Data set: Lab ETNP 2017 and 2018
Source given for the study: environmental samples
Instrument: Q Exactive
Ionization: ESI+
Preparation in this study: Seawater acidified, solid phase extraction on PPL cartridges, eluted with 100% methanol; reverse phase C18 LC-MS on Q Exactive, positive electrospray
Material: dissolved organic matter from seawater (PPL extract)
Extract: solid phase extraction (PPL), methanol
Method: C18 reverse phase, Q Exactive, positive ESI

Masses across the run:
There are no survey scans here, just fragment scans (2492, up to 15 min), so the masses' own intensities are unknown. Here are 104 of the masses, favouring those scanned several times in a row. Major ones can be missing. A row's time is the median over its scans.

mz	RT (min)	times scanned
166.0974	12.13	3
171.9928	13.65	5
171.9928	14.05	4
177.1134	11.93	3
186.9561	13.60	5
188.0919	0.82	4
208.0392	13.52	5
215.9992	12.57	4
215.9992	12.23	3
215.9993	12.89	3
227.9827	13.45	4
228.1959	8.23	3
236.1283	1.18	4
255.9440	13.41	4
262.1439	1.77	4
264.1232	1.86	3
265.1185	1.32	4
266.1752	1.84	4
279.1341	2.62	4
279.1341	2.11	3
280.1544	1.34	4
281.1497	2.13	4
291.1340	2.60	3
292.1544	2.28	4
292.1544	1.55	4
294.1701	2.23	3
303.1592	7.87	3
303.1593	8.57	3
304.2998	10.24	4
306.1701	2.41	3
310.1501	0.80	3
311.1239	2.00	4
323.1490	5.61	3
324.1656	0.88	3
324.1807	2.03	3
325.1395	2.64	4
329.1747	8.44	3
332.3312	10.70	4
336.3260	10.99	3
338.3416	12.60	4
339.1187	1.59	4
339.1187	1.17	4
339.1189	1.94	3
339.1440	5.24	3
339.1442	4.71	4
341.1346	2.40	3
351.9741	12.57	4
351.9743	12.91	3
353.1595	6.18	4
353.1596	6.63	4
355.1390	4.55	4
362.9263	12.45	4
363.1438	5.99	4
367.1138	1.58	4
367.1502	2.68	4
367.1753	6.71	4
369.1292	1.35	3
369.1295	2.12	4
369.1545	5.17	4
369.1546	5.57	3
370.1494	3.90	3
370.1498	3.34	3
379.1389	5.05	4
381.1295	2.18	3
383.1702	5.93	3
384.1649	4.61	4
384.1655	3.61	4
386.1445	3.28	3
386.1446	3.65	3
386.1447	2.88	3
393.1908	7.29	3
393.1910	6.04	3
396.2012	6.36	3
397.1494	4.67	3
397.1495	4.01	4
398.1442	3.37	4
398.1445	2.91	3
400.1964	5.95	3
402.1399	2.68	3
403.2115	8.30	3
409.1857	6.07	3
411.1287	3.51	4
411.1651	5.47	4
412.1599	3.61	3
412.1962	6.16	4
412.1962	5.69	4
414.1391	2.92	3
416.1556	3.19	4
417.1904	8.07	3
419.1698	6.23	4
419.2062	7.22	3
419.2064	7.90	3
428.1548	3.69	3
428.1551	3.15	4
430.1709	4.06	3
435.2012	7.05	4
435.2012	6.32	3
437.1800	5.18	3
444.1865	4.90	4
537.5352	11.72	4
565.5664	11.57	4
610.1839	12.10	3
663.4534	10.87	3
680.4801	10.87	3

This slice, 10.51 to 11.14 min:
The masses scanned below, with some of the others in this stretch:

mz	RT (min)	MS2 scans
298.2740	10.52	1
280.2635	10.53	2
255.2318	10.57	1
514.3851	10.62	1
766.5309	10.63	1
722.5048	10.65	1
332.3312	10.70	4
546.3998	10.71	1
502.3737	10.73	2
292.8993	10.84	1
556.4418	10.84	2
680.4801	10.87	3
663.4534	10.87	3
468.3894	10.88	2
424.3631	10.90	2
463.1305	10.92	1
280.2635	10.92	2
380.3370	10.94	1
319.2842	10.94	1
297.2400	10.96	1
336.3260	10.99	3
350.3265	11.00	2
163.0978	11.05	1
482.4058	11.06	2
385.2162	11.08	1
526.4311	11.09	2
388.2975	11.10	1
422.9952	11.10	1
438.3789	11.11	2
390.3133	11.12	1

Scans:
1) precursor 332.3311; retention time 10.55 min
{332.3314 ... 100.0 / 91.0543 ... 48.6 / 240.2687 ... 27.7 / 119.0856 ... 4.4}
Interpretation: The ion is C23H42N+. Class: Benzene and substituted derivatives.
Peak formulas, by exact mass:
  91.0543 C7H7+
  119.0856 C9H11+
  240.2687 C16H34N+ (C7H8 lost)
  332.3314 precursor

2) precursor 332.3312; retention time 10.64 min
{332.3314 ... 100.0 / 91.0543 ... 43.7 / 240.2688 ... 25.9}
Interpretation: Benzyl-dimethyl-tetradecylammonium, CCCCCCCCCCCCCC[N+](C)(C)Cc1ccccc1 or a close isomer (C23H42N, [M]+). Class: Benzene and substituted derivatives.
Peak formulas, by exact mass:
  91.0543 C7H7+
  240.2688 C16H34N+ (C7H8 lost)
  332.3314 precursor

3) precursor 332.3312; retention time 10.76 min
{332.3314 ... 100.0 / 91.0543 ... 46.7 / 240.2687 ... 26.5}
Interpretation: The ion is C23H42N+. Class: Benzene and substituted derivatives.
Peak formulas, by exact mass:
  91.0543 C7H7+
  240.2687 C16H34N+ (C7H8 lost)
  332.3314 precursor

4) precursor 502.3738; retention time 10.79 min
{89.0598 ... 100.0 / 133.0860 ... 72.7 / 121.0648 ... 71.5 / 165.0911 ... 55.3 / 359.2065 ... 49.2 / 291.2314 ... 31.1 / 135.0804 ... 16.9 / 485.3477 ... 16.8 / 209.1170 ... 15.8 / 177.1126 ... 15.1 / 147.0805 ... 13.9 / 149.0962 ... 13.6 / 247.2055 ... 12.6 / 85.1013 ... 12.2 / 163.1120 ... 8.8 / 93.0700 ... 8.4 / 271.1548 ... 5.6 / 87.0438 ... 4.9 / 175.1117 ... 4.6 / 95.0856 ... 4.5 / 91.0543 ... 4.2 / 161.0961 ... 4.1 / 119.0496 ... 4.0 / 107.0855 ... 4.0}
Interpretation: The ion is C27H52NO7+. Class: Benzene and substituted derivatives.
Peak formulas, by exact mass:
  85.1013 C6H13+
  87.0438 C4H7O2+
  91.0543 C7H7+
  93.0700 C7H9+
  95.0856 C7H11+
  107.0855 C8H11+
  119.0496 C8H7O+
  121.0648 C8H9O+
  135.0804 C9H11O+
  147.0805 C10H11O+
  149.0962 C10H13O+
  161.0961 C11H13O+
  163.1120 C11H15O+
  165.0911 C10H13O2+
  175.1117 C12H15O+
  209.1170 C12H17O3+
  247.2055 C17H27O+
  271.1548 C14H23O5+
  359.2065 C18H31O7+ (C9H21N lost)
  485.3477 C27H49O7+ (NH3 lost)

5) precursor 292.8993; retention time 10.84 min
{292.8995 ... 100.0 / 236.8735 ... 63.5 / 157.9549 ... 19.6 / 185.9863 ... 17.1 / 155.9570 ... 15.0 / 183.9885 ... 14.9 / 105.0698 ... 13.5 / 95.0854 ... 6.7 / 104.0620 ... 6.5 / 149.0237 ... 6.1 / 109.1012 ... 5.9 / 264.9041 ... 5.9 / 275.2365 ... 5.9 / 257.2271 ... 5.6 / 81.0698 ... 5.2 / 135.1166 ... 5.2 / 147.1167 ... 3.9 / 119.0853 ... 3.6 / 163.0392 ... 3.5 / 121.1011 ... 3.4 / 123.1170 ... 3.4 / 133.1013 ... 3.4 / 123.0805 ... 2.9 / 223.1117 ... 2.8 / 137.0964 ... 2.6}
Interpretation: Fragments with one fitting formula: 81.0698 C6H9+. Formula: undetermined. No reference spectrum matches.

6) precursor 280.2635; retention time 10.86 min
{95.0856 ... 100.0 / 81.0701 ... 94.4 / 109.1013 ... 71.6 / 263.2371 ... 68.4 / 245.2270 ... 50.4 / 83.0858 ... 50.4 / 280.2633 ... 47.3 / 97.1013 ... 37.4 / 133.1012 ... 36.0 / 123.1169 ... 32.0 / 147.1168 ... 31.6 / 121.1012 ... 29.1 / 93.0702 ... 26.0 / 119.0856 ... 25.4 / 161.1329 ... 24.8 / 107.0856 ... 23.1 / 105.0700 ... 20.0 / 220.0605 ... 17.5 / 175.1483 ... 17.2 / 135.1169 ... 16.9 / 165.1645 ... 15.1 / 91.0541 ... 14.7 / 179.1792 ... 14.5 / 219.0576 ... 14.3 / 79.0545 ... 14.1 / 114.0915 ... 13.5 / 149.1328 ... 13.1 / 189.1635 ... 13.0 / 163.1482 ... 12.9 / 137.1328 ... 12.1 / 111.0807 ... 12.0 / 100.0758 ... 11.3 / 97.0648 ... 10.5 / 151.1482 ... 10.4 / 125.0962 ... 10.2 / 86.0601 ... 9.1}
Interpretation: The ion is C18H34NO+.
Peak formulas, by exact mass:
  79.0545 C6H7+
  81.0701 C6H9+ (C12H25NO lost)
  83.0858 C6H11+ (C12H23NO lost)
  86.0601 C4H8NO+ (C14H26 lost)
  91.0541 C7H7+
  93.0702 C7H9+ (C11H25NO lost)
  95.0856 C7H11+ (C11H23NO lost)
  97.0648 C6H9O+ (C12H25N lost)
  97.1013 C7H13+ (C11H21NO lost)
  100.0758 C5H10NO+ (C13H24 lost)
  105.0700 C8H9+
  107.0856 C8H11+ (C10H23NO lost)
  109.1013 C8H13+ (C10H21NO lost)
  111.0807 C7H11O+ (C11H23N lost)
  114.0915 C6H12NO+ (C12H22 lost)
  119.0856 C9H11+
  121.1012 C9H13+ (C9H21NO lost)
  123.1169 C9H15+ (C9H19NO lost)
  125.0962 C8H13O+ (C10H21N lost)
  133.1012 C10H13+
  135.1169 C10H15+ (C8H19NO lost)
  137.1328 C10H17+ (C8H17NO lost)
  147.1168 C11H15+
  149.1328 C11H17+ (C7H17NO lost)
  151.1482 C11H19+ (C7H15NO lost)
  163.1482 C12H19+ (C6H15NO lost)
  165.1645 C12H21+ (C6H13NO lost)
  179.1792 C13H23+ (C5H11NO lost)
  245.2270 C18H29+ (H2O + NH3 lost)
  263.2371 C18H31O+ (NH3 lost)
  280.2633 precursor

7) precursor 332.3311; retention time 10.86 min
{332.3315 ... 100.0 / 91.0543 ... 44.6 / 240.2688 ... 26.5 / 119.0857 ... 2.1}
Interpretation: The ion is C23H42N+. Class: Benzene and substituted derivatives.
Peak formulas, by exact mass:
  91.0543 C7H7+
  119.0857 C9H11+
  240.2688 C16H34N+ (C7H8 lost)
  332.3315 precursor

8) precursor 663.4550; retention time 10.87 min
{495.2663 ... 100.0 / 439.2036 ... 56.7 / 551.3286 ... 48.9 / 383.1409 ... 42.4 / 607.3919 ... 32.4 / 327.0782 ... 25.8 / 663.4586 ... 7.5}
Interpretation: Putatively Tris(2,4-di-tert-butylphenyl)phosphate (C42H63O4P, [M+H]+): CC(C)(C)c1cc(C(C)(C)C)ccc1OP(=O)(Oc1ccc(C(C)(C)C)cc1C(C)(C)C)Oc1ccc(C(C)(C)C)cc1C(C)(C)C. Belongs to Organic acids and derivatives / Organic phosphoric acids and derivatives.
Peak formulas, by exact mass:
  383.1409 C22H24O4P+
  439.2036 C26H32O4P+
  495.2663 C30H40O4P+ (C12H24 lost)
  551.3286 C34H48O4P+ (C8H16 lost)
  607.3919 C38H56O4P+ (C4H8 lost)
  663.4586 precursor

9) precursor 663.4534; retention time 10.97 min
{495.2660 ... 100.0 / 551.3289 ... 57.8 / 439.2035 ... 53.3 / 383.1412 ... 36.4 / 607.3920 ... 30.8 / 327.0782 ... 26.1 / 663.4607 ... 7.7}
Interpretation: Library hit: Tris(2,4-di-tert-butylphenyl)phosphate; C42H63O4P; [M+H]+; CC(C)(C)c1ccc(OP(=O)(Oc2ccc(C(C)(C)C)cc2C(C)(C)C)Oc2ccc(C(C)(C)C)cc2C(C)(C)C)c(C(C)(C)C)c1. (Organic acids and derivatives > Organic phosphoric acids and derivatives).
Peak formulas, by exact mass:
  383.1412 C22H24O4P+
  439.2035 C26H32O4P+
  495.2660 C30H40O4P+ (C12H24 lost)
  551.3289 C34H48O4P+ (C8H16 lost)
  607.3920 C38H56O4P+ (C4H8 lost)
  663.4607 precursor

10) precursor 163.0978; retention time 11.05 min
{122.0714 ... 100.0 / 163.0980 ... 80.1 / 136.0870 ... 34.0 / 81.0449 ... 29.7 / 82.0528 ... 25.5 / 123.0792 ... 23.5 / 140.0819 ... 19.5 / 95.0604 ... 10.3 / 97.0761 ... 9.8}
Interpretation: The ion is C8H11N4+.
Peak formulas, by exact mass:
  81.0449 C4H5N2+ (C4H6N2 lost)
  95.0604 C5H7N2+ (C3H4N2 lost)
  97.0761 C5H9N2+ (C3H2N2 lost)
  122.0714 C6H8N3+ (C2H3N lost)
  123.0792 C6H9N3+•
  136.0870 C7H10N3+ (HCN lost)
  163.0980 precursor

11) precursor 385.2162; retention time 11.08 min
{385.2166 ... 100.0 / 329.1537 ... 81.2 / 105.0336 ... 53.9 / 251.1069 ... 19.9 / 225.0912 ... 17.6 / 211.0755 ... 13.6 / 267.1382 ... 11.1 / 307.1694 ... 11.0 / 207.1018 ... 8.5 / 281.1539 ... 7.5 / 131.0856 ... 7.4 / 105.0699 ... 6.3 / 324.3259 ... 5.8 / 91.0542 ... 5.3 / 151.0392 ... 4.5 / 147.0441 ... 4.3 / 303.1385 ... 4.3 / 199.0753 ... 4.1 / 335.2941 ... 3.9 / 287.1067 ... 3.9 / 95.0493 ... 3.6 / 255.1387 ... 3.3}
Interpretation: Mass differences fit C4H8 to 329.1537, C6H6 to 307.1694. Ranked ion formulas (unconfirmed): C27H29O2+, score 0.65. Under C27H29O2+: peaks explained: 329.1537 C23H21O2+, 307.1694 C21H23O2+, 303.1385 C21H19O2+, 287.1067 C20H15O2+, 281.1539 C19H21O2+, 267.1382 C18H19O2+, 255.1387 C17H19O2+, 251.1069 C17H15O2+, 225.0912 C15H13O2+, 211.0755 C14H11O2+, 199.0753 C13H11O2+, 147.0441 C9H7O2+, 131.0856 C10H11+, 105.0699 C8H9+, 105.0336 C7H5O+, 95.0493 C6H7O+, 91.0542 C7H7+. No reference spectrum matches.

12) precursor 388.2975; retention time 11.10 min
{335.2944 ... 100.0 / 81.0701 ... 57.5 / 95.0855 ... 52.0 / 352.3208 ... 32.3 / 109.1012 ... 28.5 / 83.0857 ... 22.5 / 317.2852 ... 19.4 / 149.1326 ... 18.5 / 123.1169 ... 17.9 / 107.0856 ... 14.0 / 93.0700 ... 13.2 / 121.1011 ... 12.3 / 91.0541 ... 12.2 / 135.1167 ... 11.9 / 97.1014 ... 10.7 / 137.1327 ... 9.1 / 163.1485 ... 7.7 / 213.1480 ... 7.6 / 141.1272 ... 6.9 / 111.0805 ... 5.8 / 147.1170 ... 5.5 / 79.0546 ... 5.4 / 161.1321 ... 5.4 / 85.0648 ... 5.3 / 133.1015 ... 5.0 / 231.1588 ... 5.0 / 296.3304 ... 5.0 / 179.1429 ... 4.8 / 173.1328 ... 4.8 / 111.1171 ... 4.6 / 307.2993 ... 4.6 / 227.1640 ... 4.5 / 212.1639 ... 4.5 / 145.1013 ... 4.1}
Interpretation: Mass differences fit HCl to 352.3208. Fragments with one fitting formula: 163.1485 C12H19+, 161.1321 C12H17+, 149.1326 C11H17+, 147.1170 C11H15+, 141.1272 C9H17O+, 137.1327 C10H17+, 135.1167 C10H15+, 133.1015 C10H13+, 123.1169 C9H15+, 121.1011 C9H13+, 111.0805 C7H11O+, 109.1012 C8H13+, 107.0856 C8H11+, 97.1014 C7H13+, 95.0855 C7H11+, 93.0700 C7H9+, 91.0541 C7H7+, 85.0648 C5H9O+, 83.0857 C6H11+, 81.0701 C6H9+, 79.0546 C6H7+. Ranked ion formulas (unconfirmed): C21H43NO3P+, score 0.13. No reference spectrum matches.

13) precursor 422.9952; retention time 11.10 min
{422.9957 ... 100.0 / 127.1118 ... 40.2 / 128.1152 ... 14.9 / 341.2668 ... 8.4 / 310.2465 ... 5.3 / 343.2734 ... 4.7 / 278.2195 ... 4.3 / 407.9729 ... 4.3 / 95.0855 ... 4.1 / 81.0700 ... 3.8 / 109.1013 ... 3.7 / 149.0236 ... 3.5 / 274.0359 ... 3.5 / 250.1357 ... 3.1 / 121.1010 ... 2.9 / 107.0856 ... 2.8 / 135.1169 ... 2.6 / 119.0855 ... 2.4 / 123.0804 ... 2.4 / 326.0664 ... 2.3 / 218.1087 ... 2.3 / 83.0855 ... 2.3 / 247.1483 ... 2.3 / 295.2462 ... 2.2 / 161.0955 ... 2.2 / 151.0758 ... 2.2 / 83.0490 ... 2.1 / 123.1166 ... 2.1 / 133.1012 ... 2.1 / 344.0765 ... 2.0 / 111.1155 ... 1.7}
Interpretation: Fragments with one fitting formula: 151.0758 C9H11O2+, 135.1169 C10H15+, 133.1012 C10H13+, 127.1118 C8H15O+, 123.1166 C9H15+, 123.0804 C8H11O+, 121.1010 C9H13+, 119.0855 C9H11+, 109.1013 C8H13+, 107.0856 C8H11+, 95.0855 C7H11+, 83.0855 C6H11+, 83.0490 C5H7O+, 81.0700 C6H9+. Formula: undetermined. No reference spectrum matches.

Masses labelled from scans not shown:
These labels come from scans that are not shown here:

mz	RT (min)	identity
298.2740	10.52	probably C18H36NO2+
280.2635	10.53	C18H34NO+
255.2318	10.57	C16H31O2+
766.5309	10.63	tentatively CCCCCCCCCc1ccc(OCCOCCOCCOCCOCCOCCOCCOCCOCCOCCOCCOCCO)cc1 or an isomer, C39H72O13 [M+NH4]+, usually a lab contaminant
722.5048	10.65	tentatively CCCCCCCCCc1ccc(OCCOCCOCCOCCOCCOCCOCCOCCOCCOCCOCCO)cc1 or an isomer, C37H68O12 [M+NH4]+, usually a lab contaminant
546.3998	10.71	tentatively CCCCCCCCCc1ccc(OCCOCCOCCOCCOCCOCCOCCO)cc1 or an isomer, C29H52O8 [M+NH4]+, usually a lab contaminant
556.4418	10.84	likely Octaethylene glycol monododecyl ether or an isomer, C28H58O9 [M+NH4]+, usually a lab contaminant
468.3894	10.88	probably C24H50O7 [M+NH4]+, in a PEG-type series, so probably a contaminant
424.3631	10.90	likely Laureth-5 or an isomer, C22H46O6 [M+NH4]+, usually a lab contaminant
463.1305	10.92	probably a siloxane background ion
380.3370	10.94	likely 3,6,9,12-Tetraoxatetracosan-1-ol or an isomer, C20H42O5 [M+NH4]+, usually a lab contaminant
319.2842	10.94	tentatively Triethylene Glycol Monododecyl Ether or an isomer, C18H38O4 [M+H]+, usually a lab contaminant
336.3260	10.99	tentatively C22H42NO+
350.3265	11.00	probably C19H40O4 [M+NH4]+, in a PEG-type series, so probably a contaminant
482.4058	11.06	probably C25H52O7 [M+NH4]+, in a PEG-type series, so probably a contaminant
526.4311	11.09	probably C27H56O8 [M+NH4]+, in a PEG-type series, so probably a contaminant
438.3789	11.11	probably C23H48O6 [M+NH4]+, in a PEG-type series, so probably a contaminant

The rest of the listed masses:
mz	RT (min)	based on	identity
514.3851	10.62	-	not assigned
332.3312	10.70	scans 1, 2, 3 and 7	Benzyl-dimethyl-tetradecylammonium or an isomer, C23H42N [M]+, usually a lab contaminant
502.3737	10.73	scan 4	C27H52NO7+, in a PEG-type series, so probably a contaminant
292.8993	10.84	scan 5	not assigned
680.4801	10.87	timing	probably [M+NH4]+ of the molecule that gives 663.4534 (putatively Tris(2,4-di-tert-butylphenyl)phosphate), usually a lab contaminant
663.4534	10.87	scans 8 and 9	putatively Tris(2,4-di-tert-butylphenyl)phosphate, C42H63O4P [M+H]+, usually a lab contaminant
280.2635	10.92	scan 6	C18H34NO+
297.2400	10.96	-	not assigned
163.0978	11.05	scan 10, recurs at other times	C8H11N4+ (perhaps background, or a peak's tail)
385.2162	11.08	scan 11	not assigned
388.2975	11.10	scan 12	not assigned
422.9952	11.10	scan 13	not assigned
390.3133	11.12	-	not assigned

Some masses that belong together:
- At 10.87 min, 2 masses probably come from one molecule, putatively Tris(2,4-di-tert-butylphenyl)phosphate (C42H63O4P), usually a lab contaminant: 663.4534 [M+H]+ and 680.4801 [M+NH4]+.